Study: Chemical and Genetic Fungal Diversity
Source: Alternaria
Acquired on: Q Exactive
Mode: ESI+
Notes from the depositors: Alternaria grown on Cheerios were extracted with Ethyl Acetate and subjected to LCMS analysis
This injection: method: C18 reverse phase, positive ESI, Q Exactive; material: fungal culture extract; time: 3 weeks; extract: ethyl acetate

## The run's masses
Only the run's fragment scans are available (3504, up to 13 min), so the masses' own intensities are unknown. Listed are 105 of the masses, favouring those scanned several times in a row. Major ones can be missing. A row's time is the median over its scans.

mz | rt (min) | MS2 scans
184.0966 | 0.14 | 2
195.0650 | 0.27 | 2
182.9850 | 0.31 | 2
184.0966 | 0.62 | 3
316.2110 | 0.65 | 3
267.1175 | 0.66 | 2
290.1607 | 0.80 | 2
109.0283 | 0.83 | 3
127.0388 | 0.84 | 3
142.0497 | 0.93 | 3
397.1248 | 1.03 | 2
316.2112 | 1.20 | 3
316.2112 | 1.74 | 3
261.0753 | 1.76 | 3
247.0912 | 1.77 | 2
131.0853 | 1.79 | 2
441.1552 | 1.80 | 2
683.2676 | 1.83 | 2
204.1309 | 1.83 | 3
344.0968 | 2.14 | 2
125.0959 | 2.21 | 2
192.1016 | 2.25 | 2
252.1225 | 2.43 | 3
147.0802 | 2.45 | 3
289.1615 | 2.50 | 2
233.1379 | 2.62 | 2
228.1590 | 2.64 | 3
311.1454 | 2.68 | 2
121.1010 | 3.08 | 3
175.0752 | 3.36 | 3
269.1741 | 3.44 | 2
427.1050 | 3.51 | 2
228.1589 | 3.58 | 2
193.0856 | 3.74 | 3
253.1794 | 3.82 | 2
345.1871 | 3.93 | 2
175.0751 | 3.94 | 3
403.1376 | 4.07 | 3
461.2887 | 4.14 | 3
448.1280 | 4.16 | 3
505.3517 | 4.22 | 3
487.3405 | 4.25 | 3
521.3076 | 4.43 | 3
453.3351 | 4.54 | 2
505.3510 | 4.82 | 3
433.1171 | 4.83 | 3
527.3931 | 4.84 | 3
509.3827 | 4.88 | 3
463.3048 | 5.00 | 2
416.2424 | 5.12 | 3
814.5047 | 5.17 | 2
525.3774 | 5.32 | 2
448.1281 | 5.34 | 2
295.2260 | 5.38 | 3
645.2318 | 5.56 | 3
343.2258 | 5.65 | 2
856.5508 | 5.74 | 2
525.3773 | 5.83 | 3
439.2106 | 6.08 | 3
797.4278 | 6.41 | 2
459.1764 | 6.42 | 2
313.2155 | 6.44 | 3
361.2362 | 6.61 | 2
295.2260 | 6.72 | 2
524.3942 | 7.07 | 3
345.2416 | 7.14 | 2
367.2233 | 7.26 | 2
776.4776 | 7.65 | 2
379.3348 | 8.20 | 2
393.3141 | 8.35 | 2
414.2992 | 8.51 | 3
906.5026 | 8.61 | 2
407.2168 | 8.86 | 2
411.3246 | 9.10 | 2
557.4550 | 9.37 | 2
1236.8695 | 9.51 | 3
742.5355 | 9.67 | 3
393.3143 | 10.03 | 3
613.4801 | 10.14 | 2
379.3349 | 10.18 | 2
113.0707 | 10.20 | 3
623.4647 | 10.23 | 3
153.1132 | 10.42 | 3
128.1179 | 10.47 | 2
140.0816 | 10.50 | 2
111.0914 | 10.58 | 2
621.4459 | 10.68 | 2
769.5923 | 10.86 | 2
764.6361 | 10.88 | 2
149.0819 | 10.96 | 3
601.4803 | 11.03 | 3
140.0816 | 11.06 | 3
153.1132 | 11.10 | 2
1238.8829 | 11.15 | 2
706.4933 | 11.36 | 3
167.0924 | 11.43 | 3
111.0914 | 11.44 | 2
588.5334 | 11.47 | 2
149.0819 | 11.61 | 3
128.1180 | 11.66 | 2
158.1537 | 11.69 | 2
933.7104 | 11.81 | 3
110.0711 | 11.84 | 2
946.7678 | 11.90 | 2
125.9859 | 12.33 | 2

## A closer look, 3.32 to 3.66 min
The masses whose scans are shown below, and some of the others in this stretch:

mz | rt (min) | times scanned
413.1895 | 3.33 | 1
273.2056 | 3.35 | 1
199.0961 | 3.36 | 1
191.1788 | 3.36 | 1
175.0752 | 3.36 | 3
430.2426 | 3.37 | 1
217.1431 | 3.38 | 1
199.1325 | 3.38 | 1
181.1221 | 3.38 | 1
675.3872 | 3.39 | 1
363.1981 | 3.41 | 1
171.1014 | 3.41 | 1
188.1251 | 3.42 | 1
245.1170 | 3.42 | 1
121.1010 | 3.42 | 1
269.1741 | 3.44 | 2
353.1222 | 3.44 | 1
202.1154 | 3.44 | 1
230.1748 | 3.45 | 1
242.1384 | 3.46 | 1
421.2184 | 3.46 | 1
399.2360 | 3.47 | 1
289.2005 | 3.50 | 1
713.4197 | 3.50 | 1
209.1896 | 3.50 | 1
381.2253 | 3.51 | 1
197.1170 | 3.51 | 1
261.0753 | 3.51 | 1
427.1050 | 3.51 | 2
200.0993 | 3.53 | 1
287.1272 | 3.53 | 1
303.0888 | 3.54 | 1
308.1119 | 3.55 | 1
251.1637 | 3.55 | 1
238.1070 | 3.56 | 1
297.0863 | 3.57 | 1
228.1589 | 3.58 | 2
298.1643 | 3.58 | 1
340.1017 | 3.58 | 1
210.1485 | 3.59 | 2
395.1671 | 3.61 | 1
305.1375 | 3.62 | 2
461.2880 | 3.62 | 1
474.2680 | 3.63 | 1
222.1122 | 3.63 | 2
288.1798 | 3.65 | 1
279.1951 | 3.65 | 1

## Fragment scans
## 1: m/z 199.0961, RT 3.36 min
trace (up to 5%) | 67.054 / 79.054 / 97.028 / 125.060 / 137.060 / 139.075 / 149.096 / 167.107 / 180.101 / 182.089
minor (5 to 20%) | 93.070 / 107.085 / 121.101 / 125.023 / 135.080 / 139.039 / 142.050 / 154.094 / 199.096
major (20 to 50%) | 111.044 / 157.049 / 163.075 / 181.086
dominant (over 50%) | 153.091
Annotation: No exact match. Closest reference: Frequentin, CCCC=CC=CC1CC(O)C(O)C(=O)C1C=O ([M+H]+ 253.1434), shifted by -54.0470 (-C4H6). That gives C10H14O4 ([M+H]+). The scaffold is a hypothesis.
Annotated peaks: 199.096 = C10H15O4+ (precursor); 181.086 = C10H13O3+; 163.075 = C10H11O2+; 157.049 = C7H9O4+; 153.091 = C9H13O2+; 139.075 = C8H11O2+; 139.039 = C7H7O3+; 135.080 = C9H11O+; 125.060 = C7H9O2+; 111.044 = C6H7O2+; 107.085 = C8H11+; 97.028 = C5H5O2+; 93.070 = C7H9+; 79.054 = C6H7+; 67.054 = C5H7+

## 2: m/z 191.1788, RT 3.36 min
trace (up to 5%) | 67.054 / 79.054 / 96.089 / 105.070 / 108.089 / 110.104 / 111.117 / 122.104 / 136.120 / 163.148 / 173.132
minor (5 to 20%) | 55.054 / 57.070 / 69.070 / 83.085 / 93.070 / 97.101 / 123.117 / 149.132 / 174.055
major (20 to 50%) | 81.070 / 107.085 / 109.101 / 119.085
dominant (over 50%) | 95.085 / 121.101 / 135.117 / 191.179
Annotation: Ion formula C14H23+; adduct and structure open.
Annotated peaks: 191.179 = C14H23+ (precursor); 149.132 = C11H17+; 135.117 = C10H15+; 123.117 = C9H15+; 119.085 = C9H11+; 111.117 = C8H15+; 109.101 = C8H13+; 107.085 = C8H11+; 105.070 = C8H9+; 97.101 = C7H13+; 95.085 = C7H11+; 93.070 = C7H9+; 83.085 = C6H11+; 81.070 = C6H9+; 79.054 = C6H7+; 69.070 = C5H9+; 57.070 = C4H9+; 55.054 = C4H7+

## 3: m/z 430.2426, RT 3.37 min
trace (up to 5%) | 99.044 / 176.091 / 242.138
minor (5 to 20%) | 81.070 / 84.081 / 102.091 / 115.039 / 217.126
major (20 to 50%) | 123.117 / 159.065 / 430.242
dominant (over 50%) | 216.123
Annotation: Ion formula C21H36NO8+; adduct and structure open. Likely class: Carboxylic acids and derivatives.
Annotated peaks: 430.242 = C21H36NO8+ (precursor); 242.138 = C12H20NO4+; 216.123 = C10H18NO4+; 176.091 = C7H14NO4+; 159.065 = C7H11O4+; 123.117 = C9H15+; 115.039 = C5H7O3+; 102.091 = C5H12NO+; 84.081 = C5H10N+; 81.070 = C6H9+

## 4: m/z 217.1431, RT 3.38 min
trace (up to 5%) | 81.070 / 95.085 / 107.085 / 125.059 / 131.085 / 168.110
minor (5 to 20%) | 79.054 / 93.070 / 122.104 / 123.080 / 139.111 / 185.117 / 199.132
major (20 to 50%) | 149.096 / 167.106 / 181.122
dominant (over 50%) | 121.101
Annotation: C11H21O4+; most likely C11H20O4 as [M+H]+. No structure assigned.
Annotated peaks: 199.132 = C11H19O3+; 185.117 = C10H17O3+; 181.122 = C11H17O2+; 167.106 = C10H15O2+; 149.096 = C10H13O+; 139.111 = C9H15O+; 123.080 = C8H11O+; 93.070 = C7H9+; 81.070 = C6H9+; 79.054 = C6H7+

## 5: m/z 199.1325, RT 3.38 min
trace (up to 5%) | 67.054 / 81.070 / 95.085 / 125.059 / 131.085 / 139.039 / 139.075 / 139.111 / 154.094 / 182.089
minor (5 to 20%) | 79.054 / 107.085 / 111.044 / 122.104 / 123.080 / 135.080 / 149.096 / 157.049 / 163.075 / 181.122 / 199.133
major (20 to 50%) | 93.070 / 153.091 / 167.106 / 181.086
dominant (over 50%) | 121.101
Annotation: Elutes with scan 4, and together they fit one molecule, C11H20O4, as [M+H]+ there and [M+H-H2O]+ here. The ion is then C11H19O3+.
Annotated peaks: 199.133 = C11H19O3+ (precursor); 181.122 = C11H17O2+; 167.106 = C10H15O2+; 153.091 = C9H13O2+; 149.096 = C10H13O+; 139.111 = C9H15O+; 135.080 = C9H11O+; 131.085 = C10H11+; 125.059 = C7H9O2+; 123.080 = C8H11O+; 111.044 = C6H7O2+; 107.085 = C8H11+; 93.070 = C7H9+; 79.054 = C6H7+

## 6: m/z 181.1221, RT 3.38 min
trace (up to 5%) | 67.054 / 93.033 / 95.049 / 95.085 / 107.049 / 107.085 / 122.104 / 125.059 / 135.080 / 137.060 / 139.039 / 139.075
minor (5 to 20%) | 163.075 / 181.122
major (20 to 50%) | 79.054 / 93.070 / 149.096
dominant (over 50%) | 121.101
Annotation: Comes out with scan 4, and the two masses fit one molecule, C11H20O4, as [M+H]+ there and [M+H-2H2O]+ here. That would make the ion C11H17O2+.
Annotated peaks: 181.122 = C11H17O2+ (precursor); 149.096 = C10H13O+; 139.075 = C8H11O2+; 95.049 = C6H7O+; 93.070 = C7H9+; 79.054 = C6H7+

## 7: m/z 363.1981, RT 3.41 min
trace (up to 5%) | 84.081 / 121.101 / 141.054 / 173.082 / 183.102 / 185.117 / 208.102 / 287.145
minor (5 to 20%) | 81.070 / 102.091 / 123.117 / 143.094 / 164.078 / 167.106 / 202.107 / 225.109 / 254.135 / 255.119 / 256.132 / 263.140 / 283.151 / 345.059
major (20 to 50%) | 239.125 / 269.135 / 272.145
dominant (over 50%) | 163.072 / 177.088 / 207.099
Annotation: C13H27N6O6+; most likely C13H26N6O6 as [M+H]+. No structure assigned. Likely class: Organonitrogen compounds.
Annotated peaks: 287.145 = C10H19N6O4+; 283.151 = C11H19N6O3+; 269.135 = C10H17N6O3+; 254.135 = C8H20N3O6+; 202.107 = C9H16NO4+; 177.088 = C7H9N6+; 163.072 = C6H7N6+; 123.117 = C9H15+; 102.091 = C5H12NO+; 84.081 = C5H10N+; 81.070 = C6H9+
Structure candidates for C13H26N6O6 [M+H]+, most likely first: COCN(CO)c1nc(N(CO)COC)nc(N(COC)COC)n1, p=46%; COCN(COC)c1nc(N(CO)CO)nc(N(COC)COC)n1, p=23%; not listed, p=31%

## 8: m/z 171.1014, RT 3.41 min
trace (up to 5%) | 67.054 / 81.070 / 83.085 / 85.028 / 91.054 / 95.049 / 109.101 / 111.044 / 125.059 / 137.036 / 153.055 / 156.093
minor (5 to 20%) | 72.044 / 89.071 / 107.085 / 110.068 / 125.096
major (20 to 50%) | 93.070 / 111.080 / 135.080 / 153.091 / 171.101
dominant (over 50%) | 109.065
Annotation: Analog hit: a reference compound | CC=CC(CC(=O)O)CC(=O)O | [M+H]+ | delta -1.9793 | +CH2 -O. So [M+H]+ of C9H14O3. The formula is firmer than the structure.
Annotated peaks: 171.101 = C9H15O3+ (precursor); 153.091 = C9H13O2+; 135.080 = C9H11O+; 125.096 = C8H13O+; 111.080 = C7H11O+; 109.065 = C7H9O+; 107.085 = C8H11+; 95.049 = C6H7O+; 93.070 = C7H9+; 91.054 = C7H7+; 85.028 = C4H5O2+; 83.085 = C6H11+; 81.070 = C6H9+

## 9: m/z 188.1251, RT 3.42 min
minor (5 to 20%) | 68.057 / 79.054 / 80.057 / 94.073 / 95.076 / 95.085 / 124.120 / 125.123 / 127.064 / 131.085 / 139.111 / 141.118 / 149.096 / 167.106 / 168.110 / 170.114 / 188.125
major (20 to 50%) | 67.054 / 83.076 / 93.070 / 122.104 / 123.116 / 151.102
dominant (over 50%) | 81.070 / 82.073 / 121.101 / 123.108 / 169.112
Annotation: Formula: undetermined. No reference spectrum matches.

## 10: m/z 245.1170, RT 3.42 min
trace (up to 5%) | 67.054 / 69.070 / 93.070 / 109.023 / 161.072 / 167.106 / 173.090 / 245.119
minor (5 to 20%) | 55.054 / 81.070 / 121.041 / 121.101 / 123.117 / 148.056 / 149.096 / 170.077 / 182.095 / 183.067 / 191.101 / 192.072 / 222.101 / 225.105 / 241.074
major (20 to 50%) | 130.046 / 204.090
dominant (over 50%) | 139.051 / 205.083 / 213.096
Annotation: Ion formula probably C15H17O3+. May be an in-source fragment. Some main peaks are unassigned, so the spectrum may be mixed.

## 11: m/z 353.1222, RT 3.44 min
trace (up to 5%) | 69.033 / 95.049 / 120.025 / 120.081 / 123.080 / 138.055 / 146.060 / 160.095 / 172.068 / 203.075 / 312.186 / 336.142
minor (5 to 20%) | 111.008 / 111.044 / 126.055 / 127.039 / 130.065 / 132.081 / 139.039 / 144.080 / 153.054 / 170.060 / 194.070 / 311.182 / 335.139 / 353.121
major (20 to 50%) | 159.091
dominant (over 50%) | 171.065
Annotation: Ion formula probably C17H21O8+.
Annotated peaks: 353.121 = C17H21O8+ (precursor); 171.065 = C8H11O4+; 153.054 = C8H9O3+; 139.039 = C7H7O3+; 127.039 = C6H7O3+; 123.080 = C8H11O+; 111.044 = C6H7O2+; 111.008 = C5H3O3+; 95.049 = C6H7O+
Structure candidates for C17H20O8 [M+H]+, most likely first: COC1C(COC(=O)c2ccccc2)OC(OC(C)=O)C1OC(C)=O, p=14%; CC(=O)OC1OC(C(C)OC(=O)c2ccccc2)C(O)C1OC(C)=O, p=4%; COC(=O)C=CC(OC(=O)c1ccccc1)C1OC(OC)C(O)C1O, p=3%; not listed, p=79%

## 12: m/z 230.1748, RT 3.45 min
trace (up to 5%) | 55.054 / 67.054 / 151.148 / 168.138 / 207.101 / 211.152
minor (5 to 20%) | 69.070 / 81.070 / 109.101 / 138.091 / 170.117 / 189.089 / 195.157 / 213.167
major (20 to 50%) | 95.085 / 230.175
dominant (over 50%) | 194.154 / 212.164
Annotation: C12H24NO3+; most likely C12H23NO3 as [M+H]+. No structure assigned.
Annotated peaks: 230.175 = C12H24NO3+ (precursor); 212.164 = C12H22NO2+; 194.154 = C12H20NO+; 170.117 = C9H16NO2+; 109.101 = C8H13+; 95.085 = C7H11+; 81.070 = C6H9+; 69.070 = C5H9+

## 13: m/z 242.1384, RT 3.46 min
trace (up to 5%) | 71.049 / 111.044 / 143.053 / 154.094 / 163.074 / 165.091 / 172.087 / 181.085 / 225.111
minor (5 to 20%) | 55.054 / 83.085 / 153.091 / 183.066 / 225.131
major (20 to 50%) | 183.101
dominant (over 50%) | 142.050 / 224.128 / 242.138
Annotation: C12H20NO4+; most likely C12H19NO4 as [M+H]+. No structure assigned.
Annotated peaks: 242.138 = C12H20NO4+ (precursor); 225.111 = C12H17O4+; 224.128 = C12H18NO3+; 183.101 = C10H15O3+; 183.066 = C9H11O4+; 181.085 = C10H13O3+; 165.091 = C10H13O2+; 153.091 = C9H13O2+; 142.050 = C6H8NO3+; 83.085 = C6H11+; 55.054 = C4H7+

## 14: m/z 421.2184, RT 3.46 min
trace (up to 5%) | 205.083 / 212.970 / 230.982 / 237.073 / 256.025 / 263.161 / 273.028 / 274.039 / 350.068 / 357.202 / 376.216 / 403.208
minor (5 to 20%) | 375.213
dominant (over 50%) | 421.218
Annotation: C21H34NaO7+; most likely C21H34O7 as [M+Na]+. No structure assigned. Likely class: Prenol lipids.
Annotated peaks: 421.218 = C21H34NaO7+ (precursor); 403.208 = C21H32NaO6+; 375.213 = C20H32NaO5+; 357.202 = C20H30NaO4+; 263.161 = C14H24NaO3+; 237.073 = C10H14NaO5+; 205.083 = C10H14NaO3+

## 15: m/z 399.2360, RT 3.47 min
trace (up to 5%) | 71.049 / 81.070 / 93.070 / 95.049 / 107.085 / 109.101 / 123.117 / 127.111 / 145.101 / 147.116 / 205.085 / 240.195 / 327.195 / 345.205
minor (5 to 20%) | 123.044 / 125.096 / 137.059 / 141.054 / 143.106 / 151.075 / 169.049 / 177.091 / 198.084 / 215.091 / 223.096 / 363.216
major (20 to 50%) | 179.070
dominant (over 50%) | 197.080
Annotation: Elutes with scan 14, and together they fit one molecule, C21H34O7, as [M+Na]+ there and [M+H]+ here. That would make the ion C21H35O7+.
Annotated peaks: 363.216 = C21H31O5+; 345.205 = C21H29O4+; 327.195 = C21H27O3+; 223.096 = C12H15O4+; 215.091 = C10H15O5+; 197.080 = C10H13O4+; 179.070 = C10H11O3+; 177.091 = C11H13O2+; 169.049 = C8H9O4+; 151.075 = C9H11O2+; 143.106 = C8H15O2+; 141.054 = C7H9O3+; 137.059 = C8H9O2+; 127.111 = C8H15O+; 125.096 = C8H13O+; 123.044 = C7H7O2+; 109.101 = C8H13+; 107.085 = C8H11+

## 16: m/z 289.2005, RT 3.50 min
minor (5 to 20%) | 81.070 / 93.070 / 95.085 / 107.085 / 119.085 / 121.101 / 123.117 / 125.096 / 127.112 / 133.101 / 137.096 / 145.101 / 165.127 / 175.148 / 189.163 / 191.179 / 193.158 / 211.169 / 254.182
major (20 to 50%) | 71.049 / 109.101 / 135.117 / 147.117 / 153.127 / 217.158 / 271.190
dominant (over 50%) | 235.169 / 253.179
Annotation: C15H29O5+; most likely C15H28O5 as [M+H]+. No structure assigned.
Annotated peaks: 271.190 = C15H27O4+; 253.179 = C15H25O3+; 235.169 = C15H23O2+; 217.158 = C15H21O+; 211.169 = C13H23O2+; 193.158 = C13H21O+; 191.179 = C14H23+; 189.163 = C14H21+; 175.148 = C13H19+; 153.127 = C10H17O+; 147.117 = C11H15+; 145.101 = C11H13+; 137.096 = C9H13O+; 135.117 = C10H15+; 133.101 = C10H13+; 127.112 = C8H15O+; 125.096 = C8H13O+; 123.117 = C9H15+; 119.085 = C9H11+; 109.101 = C8H13+; 107.085 = C8H11+; 95.085 = C7H11+; 93.070 = C7H9+; 81.070 = C6H9+; 71.049 = C4H7O+

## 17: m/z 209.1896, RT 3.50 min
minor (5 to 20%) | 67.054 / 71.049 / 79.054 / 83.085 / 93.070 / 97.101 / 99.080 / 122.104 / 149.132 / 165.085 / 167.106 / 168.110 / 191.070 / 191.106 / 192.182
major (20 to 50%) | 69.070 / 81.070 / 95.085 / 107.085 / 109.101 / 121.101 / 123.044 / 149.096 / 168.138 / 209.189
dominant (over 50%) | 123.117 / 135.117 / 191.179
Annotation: Ion formula C14H25O+; adduct and structure open.
Annotated peaks: 209.189 = C14H25O+ (precursor); 191.179 = C14H23+; 149.132 = C11H17+; 135.117 = C10H15+; 123.117 = C9H15+; 109.101 = C8H13+; 107.085 = C8H11+; 99.080 = C6H11O+; 97.101 = C7H13+; 95.085 = C7H11+; 93.070 = C7H9+; 83.085 = C6H11+; 81.070 = C6H9+; 79.054 = C6H7+; 71.049 = C4H7O+; 69.070 = C5H9+; 67.054 = C5H7+

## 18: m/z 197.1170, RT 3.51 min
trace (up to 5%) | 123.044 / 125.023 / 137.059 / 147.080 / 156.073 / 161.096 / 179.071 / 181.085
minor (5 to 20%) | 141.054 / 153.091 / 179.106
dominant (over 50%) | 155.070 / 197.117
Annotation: Ion formula C11H17O3+; adduct and structure open.
Annotated peaks: 197.117 = C11H17O3+ (precursor); 179.106 = C11H15O2+; 155.070 = C8H11O3+; 153.091 = C9H13O2+; 141.054 = C7H9O3+

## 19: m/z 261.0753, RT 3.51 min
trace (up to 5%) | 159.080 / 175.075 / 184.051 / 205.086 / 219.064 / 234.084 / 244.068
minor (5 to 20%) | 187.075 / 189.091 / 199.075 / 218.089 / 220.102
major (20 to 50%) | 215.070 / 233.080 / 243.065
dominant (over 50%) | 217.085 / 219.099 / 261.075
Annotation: C14H13O5+; most likely C14H12O5 as [M+H]+. No structure assigned.
Annotated peaks: 261.075 = C14H13O5+ (precursor); 243.065 = C14H11O4+; 233.080 = C13H13O4+; 217.085 = C13H13O3+; 215.070 = C13H11O3+; 199.075 = C13H11O2+; 189.091 = C12H13O2+; 187.075 = C12H11O2+
Structure candidates, most likely first: 1-deoxyrubralactone, COc1cc(O)c2c(=O)oc3c(c2c1)C(C)CC3=O as [M+H]+, p=19%; Alternarienonic acid, COc1cc(O)c(C(=O)O)c(C2=C(C)CC(O)C2=O)c1 as [M+H-H2O]+, p=7%; not listed, p=74%

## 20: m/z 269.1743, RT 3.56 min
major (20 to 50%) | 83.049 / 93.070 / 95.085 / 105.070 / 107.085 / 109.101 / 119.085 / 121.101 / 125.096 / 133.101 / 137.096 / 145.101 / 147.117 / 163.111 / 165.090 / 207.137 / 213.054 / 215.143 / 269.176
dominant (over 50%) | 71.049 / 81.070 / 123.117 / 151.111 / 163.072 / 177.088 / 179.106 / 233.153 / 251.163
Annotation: Ion formula C15H25O4+; adduct and structure open.
Annotated peaks: 269.176 = C15H25O4+ (precursor); 251.163 = C15H23O3+; 233.153 = C15H21O2+; 215.143 = C15H19O+; 207.137 = C13H19O2+; 179.106 = C11H15O2+; 165.090 = C10H13O2+; 163.111 = C11H15O+; 151.111 = C10H15O+; 147.117 = C11H15+; 145.101 = C11H13+; 137.096 = C9H13O+; 133.101 = C10H13+; 125.096 = C8H13O+; 123.117 = C9H15+; 119.085 = C9H11+; 109.101 = C8H13+; 107.085 = C8H11+; 105.070 = C8H9+; 95.085 = C7H11+; 93.070 = C7H9+; 83.049 = C5H7O+; 81.070 = C6H9+; 71.049 = C4H7O+

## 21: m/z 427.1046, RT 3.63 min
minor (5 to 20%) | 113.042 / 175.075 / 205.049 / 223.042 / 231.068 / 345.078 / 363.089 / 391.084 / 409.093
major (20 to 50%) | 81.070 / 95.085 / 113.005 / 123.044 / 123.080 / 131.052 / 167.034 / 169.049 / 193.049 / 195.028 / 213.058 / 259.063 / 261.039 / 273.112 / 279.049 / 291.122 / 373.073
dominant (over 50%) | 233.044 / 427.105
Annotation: Ion formula C19H23O9S+; adduct and structure open.
Annotated peaks: 427.105 = C19H23O9S+ (precursor); 409.093 = C19H21O8S+; 391.084 = C19H19O7S+; 373.073 = C19H17O6S+; 363.089 = C18H19O6S+; 345.078 = C18H17O5S+; 291.122 = C16H19O5+; 279.049 = C13H11O7+; 273.112 = C16H17O4+; 261.039 = C13H9O6+; 259.063 = C11H15O5S+; 233.044 = C12H9O5+; 231.068 = C10H15O4S+; 223.042 = C11H11O3S+; 213.058 = C10H13O3S+; 205.049 = C11H9O4+; 195.028 = C9H7O5+; 193.049 = C10H9O4+; 175.075 = C11H11O2+; 169.049 = C8H9O4+; 167.034 = C8H7O4+; 131.052 = C6H11OS+; 123.080 = C8H11O+; 123.044 = C7H7O2+; 113.042 = C6H9S+; 113.005 = C5H5OS+; 95.085 = C7H11+; 81.070 = C6H9+

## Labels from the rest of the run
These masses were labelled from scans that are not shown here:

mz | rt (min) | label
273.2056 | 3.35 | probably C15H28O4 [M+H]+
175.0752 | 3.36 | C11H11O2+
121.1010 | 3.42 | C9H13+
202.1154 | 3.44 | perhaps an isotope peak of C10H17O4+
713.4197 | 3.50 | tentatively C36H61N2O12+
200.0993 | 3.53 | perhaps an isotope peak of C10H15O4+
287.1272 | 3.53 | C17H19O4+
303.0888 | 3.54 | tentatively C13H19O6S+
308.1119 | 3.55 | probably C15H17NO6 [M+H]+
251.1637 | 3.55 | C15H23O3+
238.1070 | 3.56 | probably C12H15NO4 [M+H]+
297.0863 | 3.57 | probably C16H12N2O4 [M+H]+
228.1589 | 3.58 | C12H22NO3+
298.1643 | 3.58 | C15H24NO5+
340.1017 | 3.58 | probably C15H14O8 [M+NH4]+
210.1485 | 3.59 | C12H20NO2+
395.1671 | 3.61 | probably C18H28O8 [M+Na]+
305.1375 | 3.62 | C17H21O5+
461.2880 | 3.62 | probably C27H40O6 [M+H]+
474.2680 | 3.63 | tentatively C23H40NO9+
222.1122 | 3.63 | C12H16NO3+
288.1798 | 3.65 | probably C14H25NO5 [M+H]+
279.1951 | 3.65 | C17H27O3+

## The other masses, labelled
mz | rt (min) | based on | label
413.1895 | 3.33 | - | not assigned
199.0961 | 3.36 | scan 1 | probably C10H14O4 [M+H]+
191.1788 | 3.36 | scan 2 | C14H23+
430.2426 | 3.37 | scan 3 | C21H36NO8+
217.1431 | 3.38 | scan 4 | probably C11H20O4 [M+H]+
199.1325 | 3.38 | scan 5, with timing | probably [M+H-H2O]+ of the molecule that gives 217.1431 (C11H20O4)
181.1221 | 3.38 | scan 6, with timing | probably [M+H-2H2O]+ of the molecule that gives 217.1431 (C11H20O4)
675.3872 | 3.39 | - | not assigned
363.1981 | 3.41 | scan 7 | probably C13H26N6O6 [M+H]+
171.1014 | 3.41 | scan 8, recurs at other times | probably C9H14O3 [M+H]+ (perhaps background, or a peak's tail)
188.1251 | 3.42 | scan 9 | not assigned
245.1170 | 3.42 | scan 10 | tentatively C15H17O3+ (the spectrum may be mixed)
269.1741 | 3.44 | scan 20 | C15H25O4+
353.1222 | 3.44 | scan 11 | tentatively C17H21O8+
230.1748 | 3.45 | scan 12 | probably C12H23NO3 [M+H]+
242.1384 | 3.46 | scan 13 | probably C12H19NO4 [M+H]+
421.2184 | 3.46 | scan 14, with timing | probably [M+Na]+ of the molecule that gives 399.2360 (C21H34O7)
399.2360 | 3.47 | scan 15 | probably C21H34O7 [M+H]+
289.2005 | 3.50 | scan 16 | probably C15H28O5 [M+H]+
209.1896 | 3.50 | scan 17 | C14H25O+
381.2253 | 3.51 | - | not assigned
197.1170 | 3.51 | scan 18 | C11H17O3+
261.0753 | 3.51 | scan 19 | probably C14H12O5 [M+H]+
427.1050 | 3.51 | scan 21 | C19H23O9S+

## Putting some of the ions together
- At 3.38 min, 3 masses probably come from one molecule, C11H20O4: 217.1431 [M+H]+, 199.1325 [M+H-H2O]+ and 181.1221 [M+H-2H2O]+.
- At 3.47 min, 2 masses probably come from one molecule, C21H34O7: 399.2360 [M+H]+ and 421.2184 [M+Na]+.